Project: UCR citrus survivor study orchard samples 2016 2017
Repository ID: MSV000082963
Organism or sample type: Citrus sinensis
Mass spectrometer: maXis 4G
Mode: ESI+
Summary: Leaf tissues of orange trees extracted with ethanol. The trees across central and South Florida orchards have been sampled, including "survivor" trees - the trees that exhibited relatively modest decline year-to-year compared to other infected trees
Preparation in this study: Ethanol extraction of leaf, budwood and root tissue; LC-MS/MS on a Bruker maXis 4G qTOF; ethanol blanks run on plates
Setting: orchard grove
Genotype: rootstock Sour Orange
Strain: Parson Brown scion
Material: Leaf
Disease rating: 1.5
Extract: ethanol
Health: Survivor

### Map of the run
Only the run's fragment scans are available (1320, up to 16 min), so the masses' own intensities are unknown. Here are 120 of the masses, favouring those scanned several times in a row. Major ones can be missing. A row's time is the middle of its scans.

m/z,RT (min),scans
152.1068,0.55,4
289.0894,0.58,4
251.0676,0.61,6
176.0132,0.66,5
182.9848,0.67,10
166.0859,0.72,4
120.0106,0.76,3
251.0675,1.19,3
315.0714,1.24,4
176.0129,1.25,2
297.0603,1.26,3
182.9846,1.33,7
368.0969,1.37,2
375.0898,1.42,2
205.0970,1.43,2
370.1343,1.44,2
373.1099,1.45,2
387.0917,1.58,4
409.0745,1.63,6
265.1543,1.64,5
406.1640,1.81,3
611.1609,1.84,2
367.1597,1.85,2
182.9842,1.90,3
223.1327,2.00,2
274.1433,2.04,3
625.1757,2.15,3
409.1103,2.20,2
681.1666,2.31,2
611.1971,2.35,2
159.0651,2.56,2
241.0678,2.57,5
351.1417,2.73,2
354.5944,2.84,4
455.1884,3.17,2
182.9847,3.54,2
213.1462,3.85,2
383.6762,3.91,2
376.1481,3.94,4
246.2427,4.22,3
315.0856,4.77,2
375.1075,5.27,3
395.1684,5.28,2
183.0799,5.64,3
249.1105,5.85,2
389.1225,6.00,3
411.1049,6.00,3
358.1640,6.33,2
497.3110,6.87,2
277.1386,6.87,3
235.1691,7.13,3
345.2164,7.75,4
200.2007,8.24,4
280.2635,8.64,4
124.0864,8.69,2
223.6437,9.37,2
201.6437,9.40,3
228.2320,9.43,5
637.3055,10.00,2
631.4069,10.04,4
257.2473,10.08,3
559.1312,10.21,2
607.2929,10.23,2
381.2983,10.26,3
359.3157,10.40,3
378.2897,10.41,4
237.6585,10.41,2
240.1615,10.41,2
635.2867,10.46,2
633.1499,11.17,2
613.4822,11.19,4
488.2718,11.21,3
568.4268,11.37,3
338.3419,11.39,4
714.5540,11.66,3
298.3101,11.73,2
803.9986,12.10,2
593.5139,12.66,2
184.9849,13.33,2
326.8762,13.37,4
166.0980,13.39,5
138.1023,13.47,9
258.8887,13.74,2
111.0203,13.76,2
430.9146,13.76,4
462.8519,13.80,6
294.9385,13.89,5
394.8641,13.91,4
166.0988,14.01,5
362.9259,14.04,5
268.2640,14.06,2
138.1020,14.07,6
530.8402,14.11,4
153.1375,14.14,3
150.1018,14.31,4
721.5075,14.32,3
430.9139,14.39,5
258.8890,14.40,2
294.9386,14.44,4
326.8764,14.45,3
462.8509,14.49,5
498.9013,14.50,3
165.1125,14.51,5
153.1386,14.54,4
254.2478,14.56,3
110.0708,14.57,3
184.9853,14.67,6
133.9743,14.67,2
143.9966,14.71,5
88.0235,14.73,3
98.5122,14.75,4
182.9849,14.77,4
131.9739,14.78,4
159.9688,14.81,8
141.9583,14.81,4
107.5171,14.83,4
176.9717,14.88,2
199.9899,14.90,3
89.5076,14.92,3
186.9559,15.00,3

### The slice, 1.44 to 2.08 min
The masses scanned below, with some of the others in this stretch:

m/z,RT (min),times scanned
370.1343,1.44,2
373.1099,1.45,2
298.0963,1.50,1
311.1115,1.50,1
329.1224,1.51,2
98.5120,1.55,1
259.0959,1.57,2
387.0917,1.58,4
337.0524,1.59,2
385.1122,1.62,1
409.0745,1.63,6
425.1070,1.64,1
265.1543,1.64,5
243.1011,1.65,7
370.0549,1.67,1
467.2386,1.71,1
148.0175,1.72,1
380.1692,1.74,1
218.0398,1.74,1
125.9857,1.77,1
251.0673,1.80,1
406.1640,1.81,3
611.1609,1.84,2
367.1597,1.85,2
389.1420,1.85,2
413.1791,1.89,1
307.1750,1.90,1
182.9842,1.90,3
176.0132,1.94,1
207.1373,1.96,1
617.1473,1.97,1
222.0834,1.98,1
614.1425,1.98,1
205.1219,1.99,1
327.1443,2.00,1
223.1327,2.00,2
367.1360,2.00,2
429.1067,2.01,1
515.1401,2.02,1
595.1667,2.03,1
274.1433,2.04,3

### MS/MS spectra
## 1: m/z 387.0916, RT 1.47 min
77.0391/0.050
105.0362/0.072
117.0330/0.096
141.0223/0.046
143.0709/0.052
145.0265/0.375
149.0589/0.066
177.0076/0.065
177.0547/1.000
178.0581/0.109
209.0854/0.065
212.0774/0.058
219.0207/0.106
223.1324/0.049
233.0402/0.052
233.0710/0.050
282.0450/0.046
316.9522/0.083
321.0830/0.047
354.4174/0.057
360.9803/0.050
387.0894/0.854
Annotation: Ion formula probably C16H19O11+. (p = 0.55).
Peak formulas, by exact mass:
- 77.0391: C6H5+
- 117.0330: C8H5O+
- 143.0709: C7H11O3+
- 149.0589: C9H9O2+
- 177.0547: C10H9O3+
- 321.0830: C12H17O10+
- 387.0894: C16H19O11+ (precursor)

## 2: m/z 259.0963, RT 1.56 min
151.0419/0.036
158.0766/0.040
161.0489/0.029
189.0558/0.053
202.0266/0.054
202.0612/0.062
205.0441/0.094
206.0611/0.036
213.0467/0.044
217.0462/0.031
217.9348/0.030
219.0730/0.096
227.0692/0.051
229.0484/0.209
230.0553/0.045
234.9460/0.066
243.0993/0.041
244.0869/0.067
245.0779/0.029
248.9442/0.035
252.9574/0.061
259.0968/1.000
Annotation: Ion formula C15H15O4+; adduct and structure open.

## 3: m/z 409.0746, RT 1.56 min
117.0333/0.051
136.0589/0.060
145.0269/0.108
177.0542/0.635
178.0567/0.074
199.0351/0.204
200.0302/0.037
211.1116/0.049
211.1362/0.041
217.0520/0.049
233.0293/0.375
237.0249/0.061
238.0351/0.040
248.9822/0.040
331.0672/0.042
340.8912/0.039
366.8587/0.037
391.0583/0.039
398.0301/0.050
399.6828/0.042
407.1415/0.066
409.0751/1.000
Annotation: [M+Na]+ of C16H18O11, probably O-Feruloylgalactaric acid, COc1cc(C=CC(=O)OC(C(=O)O)C(O)C(O)C(O)C(=O)O)ccc1O. A better scan would help confirm this. (p = 0.80).
Peak formulas, by exact mass:
- 117.0333: C8H5O+
- 177.0542: C10H9O3+ feruloyl acylium
- 199.0351: C10H8NaO3+
- 233.0293: C8H9O8+
- 237.0249: C7H9O9+ from *C(=O)OC(C(=O)O)C(O)C(O)C(O)C(=O)O
- 331.0672: C13H15O10+
- 409.0751: C16H18NaO11+ (precursor)
Candidates for C16H18O11 [M+Na]+, with the chance of each:
- 0.80 O-Feruloylgalactaric acid, COc1cc(C=CC(=O)OC(C(=O)O)C(O)C(O)C(O)C(=O)O)ccc1O
- 0.20 none of these

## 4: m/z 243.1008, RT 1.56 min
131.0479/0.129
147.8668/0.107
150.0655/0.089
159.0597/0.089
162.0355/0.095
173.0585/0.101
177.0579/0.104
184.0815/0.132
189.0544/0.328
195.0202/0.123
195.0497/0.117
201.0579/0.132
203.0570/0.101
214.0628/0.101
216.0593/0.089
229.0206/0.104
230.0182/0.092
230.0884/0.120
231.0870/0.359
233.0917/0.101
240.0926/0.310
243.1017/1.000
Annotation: Ion formula C15H15O3+; adduct and structure open. A better scan would help confirm this. Much of the strong signal is not assigned to this ion.

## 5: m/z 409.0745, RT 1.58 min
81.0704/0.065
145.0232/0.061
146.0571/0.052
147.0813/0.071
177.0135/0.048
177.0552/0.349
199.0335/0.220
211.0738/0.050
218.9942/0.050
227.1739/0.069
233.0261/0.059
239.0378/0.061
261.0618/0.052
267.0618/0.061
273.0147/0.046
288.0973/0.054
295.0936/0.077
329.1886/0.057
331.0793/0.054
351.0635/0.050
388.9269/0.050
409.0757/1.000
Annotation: Ion formula probably C16H18NaO11+. A better scan would help confirm this. (p = 0.79).
Peak formulas, by exact mass:
- 81.0704: C6H9+
- 147.0813: C10H11O+
- 177.0552: C10H9O3+
- 233.0261: C6H10NaO8+
- 261.0618: C10H13O8+
- 267.0618: C14H12NaO4+
- 331.0793: C15H16NaO7+
- 409.0757: C16H18NaO11+ (precursor)
Candidates for C16H18O11 [M+Na]+, with the chance of each:
- 0.11 O-Feruloylgalactaric acid, COc1cc(C=CC(=O)OC(C(=O)O)C(O)C(O)C(O)C(=O)O)ccc1O
- 0.89 none of these

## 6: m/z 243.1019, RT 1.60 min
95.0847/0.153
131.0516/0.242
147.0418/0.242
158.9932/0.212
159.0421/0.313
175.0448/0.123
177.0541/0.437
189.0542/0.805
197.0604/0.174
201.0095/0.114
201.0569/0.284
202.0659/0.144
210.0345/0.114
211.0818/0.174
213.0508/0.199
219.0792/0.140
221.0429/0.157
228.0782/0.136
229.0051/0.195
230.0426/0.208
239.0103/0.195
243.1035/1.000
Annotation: Ion formula C15H15O3+; adduct and structure open. Much of the strong signal is not assigned to this ion.

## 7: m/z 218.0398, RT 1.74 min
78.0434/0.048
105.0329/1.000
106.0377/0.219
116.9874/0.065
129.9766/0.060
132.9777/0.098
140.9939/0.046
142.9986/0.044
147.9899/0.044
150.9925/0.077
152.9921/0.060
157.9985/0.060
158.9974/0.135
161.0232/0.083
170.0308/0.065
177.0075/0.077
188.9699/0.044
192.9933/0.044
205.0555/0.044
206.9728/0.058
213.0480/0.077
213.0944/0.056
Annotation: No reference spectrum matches. Formula candidates: C6H8N3O6+ 0.21.

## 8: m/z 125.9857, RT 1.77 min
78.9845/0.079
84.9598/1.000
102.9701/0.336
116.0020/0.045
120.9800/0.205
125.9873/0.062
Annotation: Reads as calcium adduct ion (CaC3H4NO2+). (p = 0.89)

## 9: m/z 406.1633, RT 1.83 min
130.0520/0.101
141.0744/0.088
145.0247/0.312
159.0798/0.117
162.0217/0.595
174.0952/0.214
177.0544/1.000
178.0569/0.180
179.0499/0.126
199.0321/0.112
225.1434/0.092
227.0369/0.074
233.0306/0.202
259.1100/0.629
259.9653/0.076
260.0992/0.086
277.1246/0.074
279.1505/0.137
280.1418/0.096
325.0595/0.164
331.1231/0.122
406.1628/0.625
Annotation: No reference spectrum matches. Formula candidates: C16H28N3O7S+ 0.23.

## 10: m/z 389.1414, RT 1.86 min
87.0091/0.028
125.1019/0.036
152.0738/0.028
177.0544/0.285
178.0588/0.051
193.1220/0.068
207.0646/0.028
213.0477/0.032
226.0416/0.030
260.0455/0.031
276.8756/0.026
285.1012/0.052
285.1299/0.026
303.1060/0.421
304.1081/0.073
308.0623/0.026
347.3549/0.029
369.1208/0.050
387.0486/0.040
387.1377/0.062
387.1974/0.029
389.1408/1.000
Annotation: C15H26NaO10+; most likely C15H26O10 as [M+Na]+. No structure assigned. A better scan would help confirm this. (p = 0.76).
Peak formulas, by exact mass:
- 177.0544: C10H9O3+
- 193.1220: C12H17O2+
- 207.0646: C11H11O4+
- 285.1299: C12H22NaO6+

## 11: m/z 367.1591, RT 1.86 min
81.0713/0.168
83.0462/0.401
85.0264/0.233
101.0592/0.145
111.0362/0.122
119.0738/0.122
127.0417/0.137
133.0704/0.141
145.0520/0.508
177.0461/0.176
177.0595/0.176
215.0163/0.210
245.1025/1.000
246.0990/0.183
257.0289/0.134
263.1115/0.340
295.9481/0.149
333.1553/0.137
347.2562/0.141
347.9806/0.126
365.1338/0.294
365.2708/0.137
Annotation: Appears at about the same time as scan 10, and the two masses fit one molecule, C15H26O10, as [M+Na]+ there and [M+H]+ here. That would make the ion C15H27O10+.

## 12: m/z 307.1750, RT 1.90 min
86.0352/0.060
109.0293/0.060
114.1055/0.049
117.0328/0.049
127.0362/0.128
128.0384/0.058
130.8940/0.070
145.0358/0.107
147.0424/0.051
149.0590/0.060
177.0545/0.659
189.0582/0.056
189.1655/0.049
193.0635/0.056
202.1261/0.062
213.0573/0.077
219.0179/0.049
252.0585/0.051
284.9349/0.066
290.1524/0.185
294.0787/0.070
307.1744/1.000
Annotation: C15H23N4O3+; most likely C15H22N4O3 as [M+H]+. No structure assigned. A better scan would help confirm this. (p = 0.91).
Peak formulas, by exact mass:
- 109.0293: C6H5O2+
- 117.0328: C8H5O+
- 149.0590: C9H9O2+
- 177.0545: C10H9O3+
- 307.1744: C15H23N4O3+ (precursor)
Candidates for C15H22N4O3 [M+H]+, with the chance of each:
- 0.28 Feruloyl agmatine, COc1cc(C=CC(=O)NCCCCNC(=N)N)ccc1O
- 0.72 none of these

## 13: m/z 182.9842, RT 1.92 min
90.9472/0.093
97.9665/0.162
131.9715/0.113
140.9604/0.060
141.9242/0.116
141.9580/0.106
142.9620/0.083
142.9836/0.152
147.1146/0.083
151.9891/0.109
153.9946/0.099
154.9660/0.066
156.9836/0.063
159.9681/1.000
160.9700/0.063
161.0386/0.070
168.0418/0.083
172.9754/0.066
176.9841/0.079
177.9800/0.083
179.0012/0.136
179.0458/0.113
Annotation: Likely inorganic or metal-containing ion. A better scan would help confirm this. (p = 0.78)

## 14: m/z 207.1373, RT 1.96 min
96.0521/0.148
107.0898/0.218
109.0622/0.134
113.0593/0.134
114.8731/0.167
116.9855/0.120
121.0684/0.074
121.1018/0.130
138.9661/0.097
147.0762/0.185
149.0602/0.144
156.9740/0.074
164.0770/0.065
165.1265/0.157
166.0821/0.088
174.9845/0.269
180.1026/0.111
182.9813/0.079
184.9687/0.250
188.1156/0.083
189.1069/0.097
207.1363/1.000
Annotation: Ion formula probably C13H19O2+. Much of the strong signal is not assigned to this ion.

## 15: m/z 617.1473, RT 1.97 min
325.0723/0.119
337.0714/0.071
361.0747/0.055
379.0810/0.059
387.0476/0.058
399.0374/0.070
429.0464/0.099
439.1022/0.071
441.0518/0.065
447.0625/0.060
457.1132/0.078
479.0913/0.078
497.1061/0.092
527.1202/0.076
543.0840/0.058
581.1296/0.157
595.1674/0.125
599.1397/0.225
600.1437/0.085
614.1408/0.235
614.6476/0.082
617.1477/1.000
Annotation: Ion formula probably C27H30NaO15+. A better scan would help confirm this. (p = 0.90).
Peak formulas, by exact mass:
- 429.0464: C20H13O11+
- 479.0913: C23H20NaO10+
- 527.1202: C26H23O12+
- 599.1397: C27H28NaO14+
- 617.1477: C27H30NaO15+ (precursor)
Candidates for C27H30O15 [M+Na]+, with the chance of each:
- 0.27 Vicenin 2, O=c1cc(-c2ccc(O)cc2)oc2c(C3OC(CO)C(O)C(O)C3O)c(O)c(C3OC(CO)C(O)C(O)C3O)c(O)c12
- 0.04 O=c1c(-c2ccc(O)cc2)coc2c(C3OC(CO)C(O)C(O)C3O)c(O)c(C3OC(CO)C(O)C(O)C3O)c(O)c12
- 0.69 none of these

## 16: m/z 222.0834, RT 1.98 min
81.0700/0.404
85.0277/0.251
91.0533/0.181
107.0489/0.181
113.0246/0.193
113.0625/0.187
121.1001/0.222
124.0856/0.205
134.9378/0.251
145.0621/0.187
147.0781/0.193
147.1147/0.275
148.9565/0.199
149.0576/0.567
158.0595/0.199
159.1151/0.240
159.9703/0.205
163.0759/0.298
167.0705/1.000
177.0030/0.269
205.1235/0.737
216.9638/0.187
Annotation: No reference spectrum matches. No formula scored well.

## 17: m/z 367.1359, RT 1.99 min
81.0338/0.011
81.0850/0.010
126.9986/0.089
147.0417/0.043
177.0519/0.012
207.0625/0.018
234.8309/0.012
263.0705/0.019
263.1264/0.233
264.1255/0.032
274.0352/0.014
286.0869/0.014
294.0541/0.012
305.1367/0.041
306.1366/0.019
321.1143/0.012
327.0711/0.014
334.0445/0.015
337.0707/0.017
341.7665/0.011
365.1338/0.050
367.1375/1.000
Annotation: Ion formula probably C16H24NaO8+. A better scan would help confirm this. (p = 0.81).
Peak formulas, by exact mass:
- 81.0338: C5H5O+
- 126.9986: C3H4NaO4+
- 147.0417: C7H8NaO2+
- 177.0519: C8H10NaO3+
- 207.0625: C9H12NaO4+
- 305.1367: C15H22NaO5+

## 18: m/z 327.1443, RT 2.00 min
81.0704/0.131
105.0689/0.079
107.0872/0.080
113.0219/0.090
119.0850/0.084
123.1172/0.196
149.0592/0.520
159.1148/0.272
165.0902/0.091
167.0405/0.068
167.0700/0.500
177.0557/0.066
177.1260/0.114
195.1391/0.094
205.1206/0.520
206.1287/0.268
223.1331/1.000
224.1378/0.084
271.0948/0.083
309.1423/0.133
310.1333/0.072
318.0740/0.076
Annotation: Ion formula probably C16H23O7+. (p = 0.74).
Peak formulas, by exact mass:
- 81.0704: C6H9+
- 105.0689: C8H9+
- 113.0219: C5H5O3+
- 119.0850: C9H11+
- 123.1172: C9H15+
- 149.0592: C9H9O2+
- 165.0902: C10H13O2+
- 167.0700: C9H11O3+
- 177.0557: C10H9O3+
- 177.1260: C12H17O+
- 195.1391: C12H19O2+
- 205.1206: C13H17O2+
- 223.1331: C13H19O3+

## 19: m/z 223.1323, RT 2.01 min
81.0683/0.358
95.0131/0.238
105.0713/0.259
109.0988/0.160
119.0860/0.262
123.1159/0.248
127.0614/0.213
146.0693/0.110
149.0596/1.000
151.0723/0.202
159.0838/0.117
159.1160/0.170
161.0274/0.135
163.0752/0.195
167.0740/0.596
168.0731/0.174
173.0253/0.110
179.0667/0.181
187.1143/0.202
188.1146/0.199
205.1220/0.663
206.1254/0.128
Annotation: Ion formula C13H19O3+; adduct and structure open. A better scan would help confirm this.

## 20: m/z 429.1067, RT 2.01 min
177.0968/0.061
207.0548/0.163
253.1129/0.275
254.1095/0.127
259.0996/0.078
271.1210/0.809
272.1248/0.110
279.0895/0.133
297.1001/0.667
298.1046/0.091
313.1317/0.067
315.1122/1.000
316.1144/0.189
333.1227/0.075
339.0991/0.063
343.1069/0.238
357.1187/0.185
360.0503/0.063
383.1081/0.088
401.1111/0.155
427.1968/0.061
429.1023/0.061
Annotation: Ion formula probably C18H21O12+. Another ion of the same compound would help confirm this. Much of the strong signal is not assigned to this ion.

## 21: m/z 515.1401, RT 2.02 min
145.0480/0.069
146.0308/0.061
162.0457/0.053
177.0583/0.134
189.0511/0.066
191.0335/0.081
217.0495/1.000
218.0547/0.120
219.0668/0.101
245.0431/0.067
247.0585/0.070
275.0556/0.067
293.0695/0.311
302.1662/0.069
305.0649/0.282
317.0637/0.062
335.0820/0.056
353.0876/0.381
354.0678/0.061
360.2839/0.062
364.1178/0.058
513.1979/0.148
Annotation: Ion formula probably C22H27O14+. A better scan would help confirm this. (p = 0.87).
Peak formulas, by exact mass:
- 145.0480: C6H9O4+
- 191.0335: C10H7O4+
- 217.0495: C12H9O4+
- 219.0668: C12H11O4+
- 245.0431: C13H9O5+
- 247.0585: C13H11O5+
- 275.0556: C14H11O6+
- 293.0695: C7H17O12+
- 305.0649: C15H13O7+
- 317.0637: C16H13O7+
- 335.0820: C9H19O13+
- 353.0876: C16H17O9+

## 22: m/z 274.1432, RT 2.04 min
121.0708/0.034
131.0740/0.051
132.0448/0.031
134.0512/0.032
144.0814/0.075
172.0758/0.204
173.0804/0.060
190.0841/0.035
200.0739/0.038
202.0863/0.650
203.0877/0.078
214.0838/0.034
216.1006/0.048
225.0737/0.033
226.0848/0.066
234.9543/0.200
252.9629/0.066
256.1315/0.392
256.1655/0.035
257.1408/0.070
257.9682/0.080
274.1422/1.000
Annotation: C16H20NO3+; most likely C16H19NO3 as [M+H]+. No structure assigned. (p = 0.86). Likely class: Quinolines and derivatives.
Peak formulas, by exact mass:
- 132.0448: C8H6NO+
- 144.0814: C10H10N+
- 172.0758: C11H10NO+
- 202.0863: C12H12NO2+
- 216.1006: C13H14NO2+
- 226.0848: C14H12NO2+
- 256.1315: C16H18NO2+
- 274.1422: C16H20NO3+ (precursor)
Candidates, with the chance of each:
- 0.14 COc1c(CC2OC2(C)C)c(=O)n(C)c2ccccc12 as [M+H]+
- 0.11 Edulinine, COc1c(CC(O)C(C)(C)O)c(=O)n(C)c2ccccc12 as [M+H-H2O]+
- 0.11 Orijanone, COc1c(CC(=O)C(C)C)c(=O)n(C)c2ccccc12 as [M+H]+
- 0.06 COc1c2c(nc3c(C)cccc13)OC(C(C)(C)O)C2 as [M+H]+ (in silico)
- 0.58 none of these

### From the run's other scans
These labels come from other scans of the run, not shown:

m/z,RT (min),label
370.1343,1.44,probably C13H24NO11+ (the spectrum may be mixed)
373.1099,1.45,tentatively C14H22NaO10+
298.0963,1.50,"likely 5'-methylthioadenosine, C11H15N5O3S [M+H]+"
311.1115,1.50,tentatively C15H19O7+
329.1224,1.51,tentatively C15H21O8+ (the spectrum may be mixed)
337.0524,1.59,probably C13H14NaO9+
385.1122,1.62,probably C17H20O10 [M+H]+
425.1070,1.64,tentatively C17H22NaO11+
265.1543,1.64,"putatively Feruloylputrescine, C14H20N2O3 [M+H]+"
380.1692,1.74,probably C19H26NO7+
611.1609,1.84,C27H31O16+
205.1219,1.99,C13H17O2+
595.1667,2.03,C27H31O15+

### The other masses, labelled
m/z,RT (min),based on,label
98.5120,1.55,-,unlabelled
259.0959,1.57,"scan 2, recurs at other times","probably C15H15O4+ (perhaps background, or a peak's tail)"
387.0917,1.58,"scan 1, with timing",probably [M+H]+ of the molecule that gives 409.0745 (likely O-Feruloylgalactaric acid)
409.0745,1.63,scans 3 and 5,"likely O-Feruloylgalactaric acid, C16H18O11 [M+Na]+"
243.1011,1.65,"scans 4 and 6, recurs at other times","probably C15H15O3+ (the spectrum may be mixed) (perhaps background, or a peak's tail)"
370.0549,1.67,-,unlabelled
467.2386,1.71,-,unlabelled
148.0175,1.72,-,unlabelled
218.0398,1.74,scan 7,unlabelled
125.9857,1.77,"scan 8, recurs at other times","probably a calcium adduct ion (perhaps background, or a peak's tail)"
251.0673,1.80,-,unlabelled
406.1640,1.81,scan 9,unlabelled
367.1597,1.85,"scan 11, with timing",probably [M+H]+ of the molecule that gives 389.1420 (C15H26O10)
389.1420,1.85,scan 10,probably C15H26O10 [M+Na]+
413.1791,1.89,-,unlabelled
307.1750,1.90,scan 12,probably C15H22N4O3 [M+H]+
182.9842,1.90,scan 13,probably an inorganic or metal-containing ion
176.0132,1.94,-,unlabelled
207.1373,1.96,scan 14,tentatively C13H19O2+ (the spectrum may be mixed)
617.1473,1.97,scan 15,tentatively C27H30NaO15+
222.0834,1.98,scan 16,unlabelled
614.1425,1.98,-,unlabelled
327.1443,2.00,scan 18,tentatively C16H23O7+
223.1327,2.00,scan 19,probably C13H19O3+
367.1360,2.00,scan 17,tentatively C16H24NaO8+
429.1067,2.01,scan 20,tentatively C18H21O12+ (the spectrum may be mixed)
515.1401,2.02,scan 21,tentatively C22H27O14+
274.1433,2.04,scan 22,probably C16H19NO3 [M+H]+

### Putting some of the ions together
- At 1.63 min, 2 masses probably come from one molecule, likely O-Feruloylgalactaric acid (C16H18O11): 409.0745 [M+Na]+ and 387.0917 [M+H]+.
- At 1.85 min, 2 masses probably come from one molecule, C15H26O10: 389.1420 [M+Na]+ and 367.1597 [M+H]+.